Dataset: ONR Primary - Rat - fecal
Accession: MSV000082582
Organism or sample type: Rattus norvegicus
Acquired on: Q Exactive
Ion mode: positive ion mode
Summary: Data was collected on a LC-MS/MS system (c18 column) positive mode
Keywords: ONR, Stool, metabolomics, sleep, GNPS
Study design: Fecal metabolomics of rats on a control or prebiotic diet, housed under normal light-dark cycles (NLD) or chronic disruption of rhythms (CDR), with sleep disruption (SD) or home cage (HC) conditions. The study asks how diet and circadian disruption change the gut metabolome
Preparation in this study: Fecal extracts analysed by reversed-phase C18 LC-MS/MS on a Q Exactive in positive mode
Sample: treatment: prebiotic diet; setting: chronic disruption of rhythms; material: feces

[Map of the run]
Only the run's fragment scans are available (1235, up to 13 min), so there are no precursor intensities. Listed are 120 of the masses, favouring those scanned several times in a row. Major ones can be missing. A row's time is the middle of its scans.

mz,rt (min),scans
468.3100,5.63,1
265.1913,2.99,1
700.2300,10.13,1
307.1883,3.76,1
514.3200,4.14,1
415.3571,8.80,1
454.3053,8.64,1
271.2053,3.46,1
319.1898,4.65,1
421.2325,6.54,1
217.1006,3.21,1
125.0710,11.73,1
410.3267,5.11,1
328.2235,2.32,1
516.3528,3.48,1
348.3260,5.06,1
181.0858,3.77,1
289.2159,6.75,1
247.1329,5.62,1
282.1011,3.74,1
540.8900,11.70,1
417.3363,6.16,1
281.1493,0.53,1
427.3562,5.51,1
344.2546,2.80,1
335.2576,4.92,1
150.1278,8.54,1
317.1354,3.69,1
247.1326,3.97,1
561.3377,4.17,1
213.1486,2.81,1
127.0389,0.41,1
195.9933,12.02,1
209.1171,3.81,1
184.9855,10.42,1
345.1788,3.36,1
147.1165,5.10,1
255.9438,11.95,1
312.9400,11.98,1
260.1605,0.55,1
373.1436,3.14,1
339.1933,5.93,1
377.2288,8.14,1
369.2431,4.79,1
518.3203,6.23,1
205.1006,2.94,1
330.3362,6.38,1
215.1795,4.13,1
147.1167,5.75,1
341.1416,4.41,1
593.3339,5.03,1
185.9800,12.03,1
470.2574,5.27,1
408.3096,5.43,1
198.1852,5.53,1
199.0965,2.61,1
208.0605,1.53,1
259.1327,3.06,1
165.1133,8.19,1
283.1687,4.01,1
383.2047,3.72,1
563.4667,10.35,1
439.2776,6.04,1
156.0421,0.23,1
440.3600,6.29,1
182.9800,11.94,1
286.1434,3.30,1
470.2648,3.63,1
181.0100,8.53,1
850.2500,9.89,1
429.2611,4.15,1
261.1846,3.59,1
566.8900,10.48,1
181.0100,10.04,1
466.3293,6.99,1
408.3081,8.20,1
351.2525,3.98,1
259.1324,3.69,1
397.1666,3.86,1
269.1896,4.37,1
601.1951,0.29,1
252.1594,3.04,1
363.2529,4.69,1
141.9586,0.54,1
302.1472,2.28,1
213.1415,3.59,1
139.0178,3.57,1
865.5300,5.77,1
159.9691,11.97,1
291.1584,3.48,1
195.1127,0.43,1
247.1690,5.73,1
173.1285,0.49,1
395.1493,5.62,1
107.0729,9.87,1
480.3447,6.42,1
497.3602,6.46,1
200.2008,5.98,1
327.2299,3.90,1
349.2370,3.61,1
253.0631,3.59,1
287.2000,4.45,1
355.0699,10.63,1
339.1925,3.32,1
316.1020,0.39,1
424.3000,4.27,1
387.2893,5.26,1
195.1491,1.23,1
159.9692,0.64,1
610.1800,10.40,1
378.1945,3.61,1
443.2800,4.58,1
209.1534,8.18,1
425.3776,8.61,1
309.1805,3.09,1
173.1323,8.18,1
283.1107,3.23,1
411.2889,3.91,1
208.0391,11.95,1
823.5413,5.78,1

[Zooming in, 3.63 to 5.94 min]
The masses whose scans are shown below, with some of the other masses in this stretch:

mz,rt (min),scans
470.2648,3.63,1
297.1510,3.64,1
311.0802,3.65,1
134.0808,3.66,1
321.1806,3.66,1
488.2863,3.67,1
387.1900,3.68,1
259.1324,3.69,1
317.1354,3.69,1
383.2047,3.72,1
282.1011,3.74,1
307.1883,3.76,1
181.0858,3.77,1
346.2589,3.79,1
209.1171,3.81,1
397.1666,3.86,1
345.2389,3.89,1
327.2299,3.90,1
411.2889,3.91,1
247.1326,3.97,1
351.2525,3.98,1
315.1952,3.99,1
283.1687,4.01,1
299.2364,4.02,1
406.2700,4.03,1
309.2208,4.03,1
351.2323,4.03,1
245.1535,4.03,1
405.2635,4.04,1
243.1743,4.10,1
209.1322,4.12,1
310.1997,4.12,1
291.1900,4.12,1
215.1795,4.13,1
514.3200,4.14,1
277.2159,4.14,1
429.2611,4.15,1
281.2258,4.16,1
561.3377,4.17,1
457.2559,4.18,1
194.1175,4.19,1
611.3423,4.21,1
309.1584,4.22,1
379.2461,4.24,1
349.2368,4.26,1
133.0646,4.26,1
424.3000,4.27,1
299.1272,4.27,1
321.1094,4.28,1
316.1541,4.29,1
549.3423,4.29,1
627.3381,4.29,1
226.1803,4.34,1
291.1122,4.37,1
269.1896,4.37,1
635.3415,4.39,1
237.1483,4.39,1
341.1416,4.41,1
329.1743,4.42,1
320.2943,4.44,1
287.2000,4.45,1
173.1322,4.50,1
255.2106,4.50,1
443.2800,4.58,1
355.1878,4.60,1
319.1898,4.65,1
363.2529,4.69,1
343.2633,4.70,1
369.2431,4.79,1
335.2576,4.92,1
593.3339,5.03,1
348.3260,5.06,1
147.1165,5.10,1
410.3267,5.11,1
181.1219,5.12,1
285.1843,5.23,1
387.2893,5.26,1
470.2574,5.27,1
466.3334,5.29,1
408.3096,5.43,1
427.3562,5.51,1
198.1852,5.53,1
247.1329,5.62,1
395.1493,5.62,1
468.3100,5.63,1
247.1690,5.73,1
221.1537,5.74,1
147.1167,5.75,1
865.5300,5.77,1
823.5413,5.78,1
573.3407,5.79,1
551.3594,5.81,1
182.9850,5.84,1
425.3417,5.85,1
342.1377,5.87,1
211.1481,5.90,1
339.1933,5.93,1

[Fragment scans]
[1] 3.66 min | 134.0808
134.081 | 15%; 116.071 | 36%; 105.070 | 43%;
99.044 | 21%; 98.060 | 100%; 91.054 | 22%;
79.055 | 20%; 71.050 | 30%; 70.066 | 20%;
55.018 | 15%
C5H12NO3+; most likely C5H11NO3 as [M+H]+. No structure assigned. (p = 0.94). Class: Carboxylic acids and derivatives.
Peaks: m/z 134.081 C5H12NO3+ precursor; m/z 116.071 C5H10NO2+; m/z 99.044 C5H7O2+; m/z 98.060 C5H8NO+; m/z 71.050 C4H7O+; m/z 70.066 C4H8N+; m/z 55.018 C3H3O+
Possible structures for C5H11NO3 [M+H]+ (probability): 5-amino-4-hydroxypentanoic acid, NCC(O)CCC(=O)O (0.09); 4-amino-5-hydroxypentanoic acid, NC(CO)CCC(=O)O (0.05); other (0.86)

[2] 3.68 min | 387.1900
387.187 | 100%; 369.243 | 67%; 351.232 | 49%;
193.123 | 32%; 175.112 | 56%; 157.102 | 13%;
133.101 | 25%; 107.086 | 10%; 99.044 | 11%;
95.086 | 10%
By mass alone: 157.102 C12H13+, 133.101 C10H13+, 107.086 C8H11+, 99.044 C5H7O2+, 95.086 C7H11+. Formula: undetermined. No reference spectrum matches.

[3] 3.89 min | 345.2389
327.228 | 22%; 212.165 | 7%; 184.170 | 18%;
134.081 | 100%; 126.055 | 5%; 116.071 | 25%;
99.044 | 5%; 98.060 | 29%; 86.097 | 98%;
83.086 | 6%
Best formula C17H32N2O5 as [M+H]+; not identified further.
Peaks: m/z 327.228 C17H31N2O4+; m/z 212.165 C12H22NO2+; m/z 184.170 C11H22NO+; m/z 134.081 C5H12NO3+; m/z 126.055 C6H8NO2+; m/z 116.071 C5H10NO2+; m/z 99.044 C5H7O2+; m/z 98.060 C5H8NO+; m/z 86.097 C5H12N+; m/z 83.086 C6H11+

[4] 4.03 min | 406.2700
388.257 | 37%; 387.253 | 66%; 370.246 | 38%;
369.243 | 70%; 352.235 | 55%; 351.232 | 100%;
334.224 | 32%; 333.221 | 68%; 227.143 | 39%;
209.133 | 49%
Formula: undetermined. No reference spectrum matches.

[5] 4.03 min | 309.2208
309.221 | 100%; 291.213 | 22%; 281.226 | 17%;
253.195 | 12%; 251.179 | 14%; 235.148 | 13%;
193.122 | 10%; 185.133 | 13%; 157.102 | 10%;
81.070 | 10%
The ion is C22H29O+. (p = 0.97).
Peaks: m/z 309.221 C22H29O+ precursor; m/z 281.226 C21H29+; m/z 253.195 C19H25+; m/z 251.179 C19H23+; m/z 235.148 C18H19+; m/z 185.133 C14H17+; m/z 157.102 C12H13+; m/z 81.070 C6H9+

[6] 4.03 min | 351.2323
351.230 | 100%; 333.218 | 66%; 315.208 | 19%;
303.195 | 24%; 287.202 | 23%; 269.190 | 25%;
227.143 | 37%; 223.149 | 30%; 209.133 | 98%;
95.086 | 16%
By mass alone: 95.086 C7H11+. Formula: undetermined. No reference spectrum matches.

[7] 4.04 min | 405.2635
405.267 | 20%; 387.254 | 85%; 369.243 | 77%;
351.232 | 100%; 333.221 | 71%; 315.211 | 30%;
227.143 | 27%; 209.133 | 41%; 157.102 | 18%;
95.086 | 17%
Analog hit: a known compound | CC(CCC(=O)O)C1CCC2C3C(=O)C(O)C4CC(O)CCC4(C)C3CCC12C | [M+H]+ | delta -2.0157 | -H2. (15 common, 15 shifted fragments) Ion C24H37O5+, neutral C24H36O5. The formula is firmer than the structure.
Peaks: m/z 405.267 C24H37O5+ precursor; m/z 387.254 C24H35O4+; m/z 369.243 C24H33O3+; m/z 351.232 C24H31O2+; m/z 333.221 C24H29O+; m/z 315.211 C24H27+; m/z 227.143 C16H19O+; m/z 209.133 C16H17+; m/z 157.102 C12H13+; m/z 95.086 C7H11+

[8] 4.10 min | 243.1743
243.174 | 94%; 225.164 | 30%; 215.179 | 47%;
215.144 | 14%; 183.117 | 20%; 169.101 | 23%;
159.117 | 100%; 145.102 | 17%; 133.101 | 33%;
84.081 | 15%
Mass differences fit H2O to 225.164, CO to 215.179, C2H4 to 215.144. By mass alone: 169.101 C13H13+, 159.117 C12H15+, 145.102 C11H13+, 133.101 C10H13+. Formula: undetermined. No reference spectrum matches.

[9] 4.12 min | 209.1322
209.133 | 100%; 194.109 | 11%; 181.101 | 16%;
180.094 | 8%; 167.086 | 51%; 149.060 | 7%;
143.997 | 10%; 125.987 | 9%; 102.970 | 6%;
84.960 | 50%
Tentative composition C16H17+. (p = 0.70).
Peaks: m/z 209.133 C16H17+ precursor; m/z 194.109 C15H14+•; m/z 181.101 C14H13+; m/z 180.094 C14H12+•; m/z 167.086 C13H11+

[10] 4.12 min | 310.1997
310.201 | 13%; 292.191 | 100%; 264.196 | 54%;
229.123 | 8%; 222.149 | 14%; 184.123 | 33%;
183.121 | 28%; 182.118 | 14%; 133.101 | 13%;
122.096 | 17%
By mass alone: 133.101 C10H13+, 122.096 C8H12N+. Formula: undetermined. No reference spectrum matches.

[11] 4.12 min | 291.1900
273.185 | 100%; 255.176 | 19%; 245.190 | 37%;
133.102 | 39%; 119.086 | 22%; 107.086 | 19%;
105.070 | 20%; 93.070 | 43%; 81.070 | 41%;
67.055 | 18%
By mass alone: 133.102 C10H13+, 119.086 C9H11+, 107.086 C8H11+, 105.070 C8H9+, 93.070 C7H9+, 81.070 C6H9+, 67.055 C5H7+. Formula: undetermined. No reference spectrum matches.

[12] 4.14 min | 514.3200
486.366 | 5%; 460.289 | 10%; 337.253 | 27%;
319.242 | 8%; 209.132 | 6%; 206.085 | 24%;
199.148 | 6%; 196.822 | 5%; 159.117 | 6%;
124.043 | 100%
C27H48NO6S+; most likely C27H47NO6S as [M+H]+. No structure assigned. (p = 0.95). Class: Steroids and steroid derivatives.
Peaks: m/z 460.289 C27H42NO3S+; m/z 337.253 C24H33O+; m/z 319.242 C24H31+; m/z 209.132 C16H17+; m/z 206.085 C8H16NO3S+; m/z 199.148 C15H19+; m/z 159.117 C12H15+; m/z 124.043 C3H10NO2S+
Possible structures for C27H47NO6S [M+H]+ (probability): CC(CCC(=O)NCCS(C)(=O)=O)C1CCC2C3C(O)CC4CC(O)CCC4(C)C3CC(O)C12C (0.16); CC(CCC(=O)NCCS(C)(=O)=O)C1CCC2C3C(O)C(O)C4CC(O)CCC4(C)C3CCC12C (in silico) (0.04); other (0.80)

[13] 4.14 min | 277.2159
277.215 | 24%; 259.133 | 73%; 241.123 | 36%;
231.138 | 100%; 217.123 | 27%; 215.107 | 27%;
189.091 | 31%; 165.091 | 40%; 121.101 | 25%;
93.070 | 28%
The ion is C18H29O2+. Much of the strong signal is not assigned to this ion.

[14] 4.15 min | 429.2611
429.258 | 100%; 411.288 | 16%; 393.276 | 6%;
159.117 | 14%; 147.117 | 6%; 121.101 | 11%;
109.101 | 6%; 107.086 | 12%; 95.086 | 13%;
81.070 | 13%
By mass alone: 159.117 C12H15+, 147.117 C11H15+, 121.101 C9H13+, 109.101 C8H13+, 107.086 C8H11+, 95.086 C7H11+, 81.070 C6H9+. Formula: undetermined. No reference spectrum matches.

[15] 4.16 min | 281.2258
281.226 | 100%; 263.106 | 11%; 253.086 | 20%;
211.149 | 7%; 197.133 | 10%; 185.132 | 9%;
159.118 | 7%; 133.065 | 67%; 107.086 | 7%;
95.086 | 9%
Tentative composition C21H29+. A better scan would help confirm this.

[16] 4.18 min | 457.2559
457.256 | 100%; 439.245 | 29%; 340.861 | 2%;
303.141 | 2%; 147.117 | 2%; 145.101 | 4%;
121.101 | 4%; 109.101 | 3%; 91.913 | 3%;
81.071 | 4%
Tentative composition C25H38NaO6+. (p = 0.83).
Peaks: m/z 457.256 C25H38NaO6+ precursor; m/z 439.245 C25H36NaO5+; m/z 147.117 C11H15+; m/z 145.101 C11H13+; m/z 121.101 C9H13+; m/z 109.101 C8H13+; m/z 81.071 C6H9+

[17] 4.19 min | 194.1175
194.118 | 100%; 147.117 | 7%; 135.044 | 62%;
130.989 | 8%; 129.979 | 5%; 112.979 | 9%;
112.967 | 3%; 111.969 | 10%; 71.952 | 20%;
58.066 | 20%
C11H16NO2+; most likely C11H16NO2 as [M]+. No structure assigned. (p = 0.80).
Peaks: m/z 194.118 C11H16NO2+ precursor; m/z 135.044 C8H7O2+; m/z 58.066 C3H8N+
Possible structures for C11H16NO2 [M]+ (probability): (4-carboxyphenyl)methyl-trimethylazanium, C[N+](C)(C)Cc1ccc(C(=O)O)cc1 (0.48); (3-carboxyphenyl)methyl-trimethylazanium, C[N+](C)(C)Cc1cccc(C(=O)O)c1 (0.03); other (0.49)

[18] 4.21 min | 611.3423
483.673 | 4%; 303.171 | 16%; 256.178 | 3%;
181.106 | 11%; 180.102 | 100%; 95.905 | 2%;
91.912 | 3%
C33H47N4O7+; most likely C33H46N4O7 as [M+H]+. No structure assigned. (p = 0.84). Class: Tetrapyrroles and derivatives.
Peaks: m/z 303.171 C17H23N2O3+; m/z 180.102 C10H14NO2+

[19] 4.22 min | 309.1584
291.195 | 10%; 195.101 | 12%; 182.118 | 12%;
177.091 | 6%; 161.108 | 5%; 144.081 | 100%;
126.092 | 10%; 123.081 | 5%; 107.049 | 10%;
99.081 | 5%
Tentative composition C19H21N2O2+. (p = 0.68).
Peaks: m/z 182.118 C10H16NO2+; m/z 177.091 C11H13O2+; m/z 161.108 C10H13N2+; m/z 144.081 C10H10N+; m/z 126.092 C7H12NO+; m/z 123.081 C8H11O+; m/z 107.049 C7H7O+; m/z 99.081 C6H11O+

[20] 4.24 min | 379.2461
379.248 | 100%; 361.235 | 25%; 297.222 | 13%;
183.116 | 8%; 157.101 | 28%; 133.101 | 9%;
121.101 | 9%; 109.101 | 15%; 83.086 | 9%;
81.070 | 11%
Tentative composition C22H35O5+. A better scan would help confirm this. (p = 0.79).
Peaks: m/z 379.248 C22H35O5+ precursor; m/z 297.222 C21H29O+; m/z 183.116 C14H15+; m/z 157.101 C12H13+; m/z 133.101 C10H13+; m/z 121.101 C9H13+; m/z 109.101 C8H13+; m/z 83.086 C6H11+; m/z 81.070 C6H9+
Possible structures for C22H34O5 [M+H]+ (probability): Pleuromutilin, C=CC1(C)CC(OC(=O)CO)C2(C)C(C)CCC3(CCC(=O)C32)C(C)C1O (0.24); CC(=O)OCC1(C)C(O)CCC2(C)C1CC(O)C13C=C(CO)C(CCC21)C3 (0.05); CC(=O)OC1CCC2(C)C(CC(O)C34C=C(CO)C(CCC23)C4)C1(C)CO (0.03); Aphidicolin A50, CC(=O)OCC1(O)CCC23CC1CC2=CCC1C(C)(CO)C(O)CCC13C (0.03); other (0.65)

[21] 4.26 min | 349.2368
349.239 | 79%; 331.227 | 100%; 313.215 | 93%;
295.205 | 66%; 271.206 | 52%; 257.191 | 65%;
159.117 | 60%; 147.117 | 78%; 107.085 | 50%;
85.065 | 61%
C21H33O4+; most likely C21H32O4 as [M+H]+. No structure assigned. (p = 0.71).
Peaks: m/z 349.239 C21H33O4+ precursor; m/z 331.227 C21H31O3+; m/z 295.205 C21H27O+; m/z 271.206 C19H27O+; m/z 257.191 C18H25O+; m/z 159.117 C12H15+; m/z 147.117 C11H15+; m/z 107.085 C8H11+; m/z 85.065 C5H9O+
Possible structures for C21H32O4 [M+H]+ (probability): Alfadolone, CC12CC(=O)C3C(CCC4CC(O)CCC43C)C1CCC2C(=O)CO (0.19); CC(=O)C1(O)CCC2C3CCC4CC(O)CCC4(C)C3C(=O)CC21C (0.09); CC(=O)C1CCC2C3CCC4CC(O)C(O)CC4(C)C3C(=O)CC12C (0.07); CC(=O)C1CCC2C3CC(=O)C4CC(O)C(O)CC4(C)C3CCC12C (0.05); CC(=O)C1(O)CCC2C3CC(=O)C4CC(O)CCC4(C)C3CCC21C (0.05); other (0.55)

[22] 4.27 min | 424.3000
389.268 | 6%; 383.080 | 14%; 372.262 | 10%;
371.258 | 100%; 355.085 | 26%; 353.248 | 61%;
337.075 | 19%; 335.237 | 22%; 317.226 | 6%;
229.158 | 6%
Formula: undetermined. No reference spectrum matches.

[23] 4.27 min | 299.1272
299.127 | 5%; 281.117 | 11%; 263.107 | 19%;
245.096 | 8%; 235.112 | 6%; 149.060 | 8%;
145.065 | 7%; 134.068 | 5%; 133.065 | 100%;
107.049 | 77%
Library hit: Enterolactone; C18H18O4; [M+H]+; O=C1OCC(Cc2cccc(O)c2)C1Cc1cccc(O)c1. Belongs to Lignans, neolignans and related compounds / Furanoid lignans.
Peaks: m/z 299.127 C18H19O4+ precursor; m/z 281.117 C18H17O3+; m/z 263.107 C18H15O2+; m/z 245.096 C18H13O+; m/z 235.112 C17H15O+; m/z 149.060 C9H9O2+; m/z 145.065 C10H9O+; m/z 133.065 C9H9O+; m/z 107.049 C7H7O+ (piece *Cc1cccc(O)c1)

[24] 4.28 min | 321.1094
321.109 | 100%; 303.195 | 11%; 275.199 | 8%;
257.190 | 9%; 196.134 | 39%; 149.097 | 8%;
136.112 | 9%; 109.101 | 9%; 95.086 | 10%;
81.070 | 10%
Appears at about the same time as scan 23, and together they fit one molecule, C18H18O4, as [M+H]+ there and [M+Na]+ here. The ion is then C18H18NaO4+.

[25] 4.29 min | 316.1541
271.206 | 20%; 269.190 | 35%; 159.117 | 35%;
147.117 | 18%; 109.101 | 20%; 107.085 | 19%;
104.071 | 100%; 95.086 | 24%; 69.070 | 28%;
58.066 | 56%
Comes out with scan 23, and the two masses fit one molecule, C18H18O4, as [M+H]+ there and [M+NH4]+ here. The ion is then C18H22NO4+.
Peaks: m/z 159.117 C12H15+; m/z 147.117 C11H15+; m/z 109.101 C8H13+; m/z 107.085 C8H11+; m/z 95.086 C7H11+; m/z 69.070 C5H9+

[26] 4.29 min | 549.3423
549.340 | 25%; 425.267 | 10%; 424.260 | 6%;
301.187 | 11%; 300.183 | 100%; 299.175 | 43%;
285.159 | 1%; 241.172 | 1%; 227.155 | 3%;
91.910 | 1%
Tentative composition C32H45N4O4+. (p = 0.86). Class: Tetrapyrroles and derivatives. A better scan would help confirm this.
Peaks: m/z 549.340 C32H45N4O4+ precursor; m/z 425.267 C25H35N3O3+•; m/z 424.260 C25H34N3O3+; m/z 300.183 C18H24N2O2+•; m/z 299.175 C18H23N2O2+

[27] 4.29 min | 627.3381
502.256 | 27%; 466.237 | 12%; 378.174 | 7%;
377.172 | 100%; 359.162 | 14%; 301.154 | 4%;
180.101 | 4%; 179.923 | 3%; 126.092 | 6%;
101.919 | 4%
Tentative composition C33H47N4O8+. (p = 0.63).
Peaks: m/z 502.256 C26H36N3O7+; m/z 466.237 C31H32NO3+; m/z 377.172 C19H25N2O6+; m/z 359.162 C19H23N2O5+; m/z 126.092 C7H12NO+

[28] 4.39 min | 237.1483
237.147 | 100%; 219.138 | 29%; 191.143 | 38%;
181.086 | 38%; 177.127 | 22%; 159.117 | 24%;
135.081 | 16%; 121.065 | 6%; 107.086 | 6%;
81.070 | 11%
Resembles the [M+H-H2O]+ spectrum of 5-(6-Methyl-6-hydroxyheptyl)furan-2(5H)-one (CC(C)(O)CCCCCC1C=CC(=O)O1, m/z 195.1380); the precursor differs by +C2H2O. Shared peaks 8, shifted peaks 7. That gives C14H21O3+. Treat the relationship as a lead only.
Peaks: m/z 237.147 C14H21O3+ precursor; m/z 219.138 C14H19O2+; m/z 191.143 C13H19O+; m/z 181.086 C10H13O3+; m/z 177.127 C12H17O+; m/z 159.117 C12H15+; m/z 135.081 C9H11O+; m/z 121.065 C8H9O+; m/z 107.086 C8H11+; m/z 81.070 C6H9+

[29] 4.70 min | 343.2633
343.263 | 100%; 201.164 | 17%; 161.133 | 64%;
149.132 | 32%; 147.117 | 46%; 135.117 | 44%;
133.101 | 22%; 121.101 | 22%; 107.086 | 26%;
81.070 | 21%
The ion is C23H35O2+. (p = 0.99).
Peaks: m/z 343.263 C23H35O2+ precursor; m/z 201.164 C15H21+; m/z 161.133 C12H17+; m/z 149.132 C11H17+; m/z 147.117 C11H15+; m/z 135.117 C10H15+; m/z 133.101 C10H13+; m/z 121.101 C9H13+; m/z 107.086 C8H11+; m/z 81.070 C6H9+

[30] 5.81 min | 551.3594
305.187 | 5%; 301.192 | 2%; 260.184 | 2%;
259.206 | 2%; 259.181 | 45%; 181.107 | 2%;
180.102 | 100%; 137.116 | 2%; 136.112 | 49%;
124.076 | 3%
By mass alone: 136.112 C9H14N+. Ranked ion formulas (unconfirmed): C32H47N4O4+, score 0.13. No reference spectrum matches.

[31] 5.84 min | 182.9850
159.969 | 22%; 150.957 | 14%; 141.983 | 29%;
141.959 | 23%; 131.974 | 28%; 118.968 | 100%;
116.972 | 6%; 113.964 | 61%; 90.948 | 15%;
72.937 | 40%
Reads as inorganic or metal-containing ion. (p = 0.80)

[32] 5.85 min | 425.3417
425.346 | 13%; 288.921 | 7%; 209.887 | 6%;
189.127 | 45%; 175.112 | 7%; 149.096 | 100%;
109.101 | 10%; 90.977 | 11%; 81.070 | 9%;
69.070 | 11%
C29H45O2+; most likely C29H44O2 as [M+H]+. No structure assigned. (p = 0.84). Class: Prenol lipids.
Peaks: m/z 425.346 C29H45O2+ precursor; m/z 189.127 C13H17O+; m/z 175.112 C12H15O+; m/z 149.096 C10H13O+; m/z 109.101 C8H13+; m/z 81.070 C6H9+; m/z 69.070 C5H9+
Possible structures for C29H44O2 [M+H]+ (probability): alpha-Tocotrienol, CC(C)=CCCC(C)=CCCC(C)=CCCC1(C)CCc2c(C)c(O)c(C)c(C)c2O1 (0.50); CC(=CCCC(C)=CCCC(C)=CCCC1(C)CCc2c(C)cc(C)c(C)c2O1)CO (in silico) (0.04); other (0.46)

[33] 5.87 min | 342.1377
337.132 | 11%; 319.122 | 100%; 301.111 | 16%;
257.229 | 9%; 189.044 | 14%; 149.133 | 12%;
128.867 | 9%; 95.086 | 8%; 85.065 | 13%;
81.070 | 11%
By mass alone: 149.133 C11H17+, 95.086 C7H11+, 85.065 C5H9O+, 81.070 C6H9+. Formula: undetermined. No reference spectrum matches.

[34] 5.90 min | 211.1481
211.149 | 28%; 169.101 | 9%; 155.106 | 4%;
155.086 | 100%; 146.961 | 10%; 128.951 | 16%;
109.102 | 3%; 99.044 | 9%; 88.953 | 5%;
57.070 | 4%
The ion is C16H19+. A better scan would help confirm this. (p = 0.96).
Peaks: m/z 211.149 C16H19+ precursor; m/z 169.101 C13H13+; m/z 155.086 C12H11+; m/z 57.070 C4H9+

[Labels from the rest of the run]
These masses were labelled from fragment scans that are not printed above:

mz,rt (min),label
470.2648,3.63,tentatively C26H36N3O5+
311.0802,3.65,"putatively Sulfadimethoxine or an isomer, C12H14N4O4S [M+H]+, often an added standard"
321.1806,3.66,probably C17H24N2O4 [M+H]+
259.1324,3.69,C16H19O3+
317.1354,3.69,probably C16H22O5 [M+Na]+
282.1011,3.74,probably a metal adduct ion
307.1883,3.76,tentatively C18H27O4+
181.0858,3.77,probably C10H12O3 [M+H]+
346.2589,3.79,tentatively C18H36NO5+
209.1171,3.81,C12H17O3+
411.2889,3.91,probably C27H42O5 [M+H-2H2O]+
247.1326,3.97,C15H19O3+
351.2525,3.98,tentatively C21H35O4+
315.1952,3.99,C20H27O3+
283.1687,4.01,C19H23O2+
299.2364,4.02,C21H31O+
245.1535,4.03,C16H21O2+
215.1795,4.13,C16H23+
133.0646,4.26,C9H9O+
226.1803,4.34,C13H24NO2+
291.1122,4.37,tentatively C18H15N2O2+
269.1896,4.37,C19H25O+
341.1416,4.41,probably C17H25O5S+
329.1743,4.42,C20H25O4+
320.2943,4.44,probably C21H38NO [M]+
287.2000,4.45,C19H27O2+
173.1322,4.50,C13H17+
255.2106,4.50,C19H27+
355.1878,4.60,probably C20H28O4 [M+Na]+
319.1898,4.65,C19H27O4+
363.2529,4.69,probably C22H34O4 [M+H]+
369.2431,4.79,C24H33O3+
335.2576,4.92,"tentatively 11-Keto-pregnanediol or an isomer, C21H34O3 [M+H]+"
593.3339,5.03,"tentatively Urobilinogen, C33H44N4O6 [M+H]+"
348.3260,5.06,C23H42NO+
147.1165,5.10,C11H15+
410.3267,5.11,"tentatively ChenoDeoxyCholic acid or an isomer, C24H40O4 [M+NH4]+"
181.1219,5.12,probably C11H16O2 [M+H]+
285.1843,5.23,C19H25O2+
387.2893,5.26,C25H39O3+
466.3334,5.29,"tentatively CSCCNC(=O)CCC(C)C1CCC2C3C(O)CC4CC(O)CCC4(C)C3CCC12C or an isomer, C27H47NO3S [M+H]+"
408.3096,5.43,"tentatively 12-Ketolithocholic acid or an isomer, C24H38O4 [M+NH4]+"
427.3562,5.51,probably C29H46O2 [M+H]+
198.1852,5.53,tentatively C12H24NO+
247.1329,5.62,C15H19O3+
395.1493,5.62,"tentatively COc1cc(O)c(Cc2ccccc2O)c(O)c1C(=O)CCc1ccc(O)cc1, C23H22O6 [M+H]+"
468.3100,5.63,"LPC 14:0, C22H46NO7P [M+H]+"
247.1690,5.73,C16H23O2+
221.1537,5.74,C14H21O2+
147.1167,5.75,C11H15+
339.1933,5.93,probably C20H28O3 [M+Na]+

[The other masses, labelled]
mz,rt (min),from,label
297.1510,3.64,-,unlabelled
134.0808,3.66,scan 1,probably C5H11NO3 [M+H]+
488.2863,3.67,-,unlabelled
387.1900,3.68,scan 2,unlabelled
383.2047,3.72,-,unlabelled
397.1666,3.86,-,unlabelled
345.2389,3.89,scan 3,probably C17H32N2O5 [M+H]+
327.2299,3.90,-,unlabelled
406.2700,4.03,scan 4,unlabelled
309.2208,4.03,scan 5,C22H29O+
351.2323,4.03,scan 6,unlabelled
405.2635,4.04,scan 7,probably C24H36O5 [M+H]+
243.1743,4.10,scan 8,unlabelled
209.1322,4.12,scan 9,tentatively C16H17+
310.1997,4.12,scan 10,unlabelled
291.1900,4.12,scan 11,unlabelled
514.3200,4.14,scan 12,probably C27H47NO6S [M+H]+
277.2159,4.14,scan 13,probably C18H29O2+ (the spectrum may be mixed)
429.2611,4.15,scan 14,unlabelled
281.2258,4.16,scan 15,tentatively C21H29+
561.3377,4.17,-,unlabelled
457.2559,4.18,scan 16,tentatively C25H38NaO6+
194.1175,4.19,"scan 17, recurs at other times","probably C11H16NO2 [M]+ (perhaps background, or a peak's tail)"
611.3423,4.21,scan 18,probably C33H46N4O7 [M+H]+
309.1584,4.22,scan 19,tentatively C19H21N2O2+
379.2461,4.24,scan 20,tentatively C22H35O5+
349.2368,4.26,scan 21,probably C21H32O4 [M+H]+
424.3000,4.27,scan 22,unlabelled
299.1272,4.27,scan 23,"putatively Enterolactone, C18H18O4 [M+H]+"
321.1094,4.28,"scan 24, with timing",probably [M+Na]+ of the molecule that gives 299.1272 (putatively Enterolactone)
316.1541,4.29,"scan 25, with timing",probably [M+NH4]+ of the molecule that gives 299.1272 (putatively Enterolactone)
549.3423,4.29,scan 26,tentatively C32H45N4O4+
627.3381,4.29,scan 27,tentatively C33H47N4O8+
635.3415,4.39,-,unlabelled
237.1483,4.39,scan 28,C14H21O3+
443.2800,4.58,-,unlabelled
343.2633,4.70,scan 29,C23H35O2+
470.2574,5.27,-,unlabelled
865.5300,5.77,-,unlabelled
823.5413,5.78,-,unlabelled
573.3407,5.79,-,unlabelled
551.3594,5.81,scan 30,unlabelled
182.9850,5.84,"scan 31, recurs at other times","probably an inorganic or metal-containing ion (perhaps background, or a peak's tail)"
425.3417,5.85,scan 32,probably C29H44O2 [M+H]+
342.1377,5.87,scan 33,unlabelled
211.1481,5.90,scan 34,probably C16H19+

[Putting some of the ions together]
- At 4.27 min, 3 masses probably come from one molecule, putatively Enterolactone (C18H18O4): 299.1272 [M+H]+, 321.1094 [M+Na]+ and 316.1541 [M+NH4]+.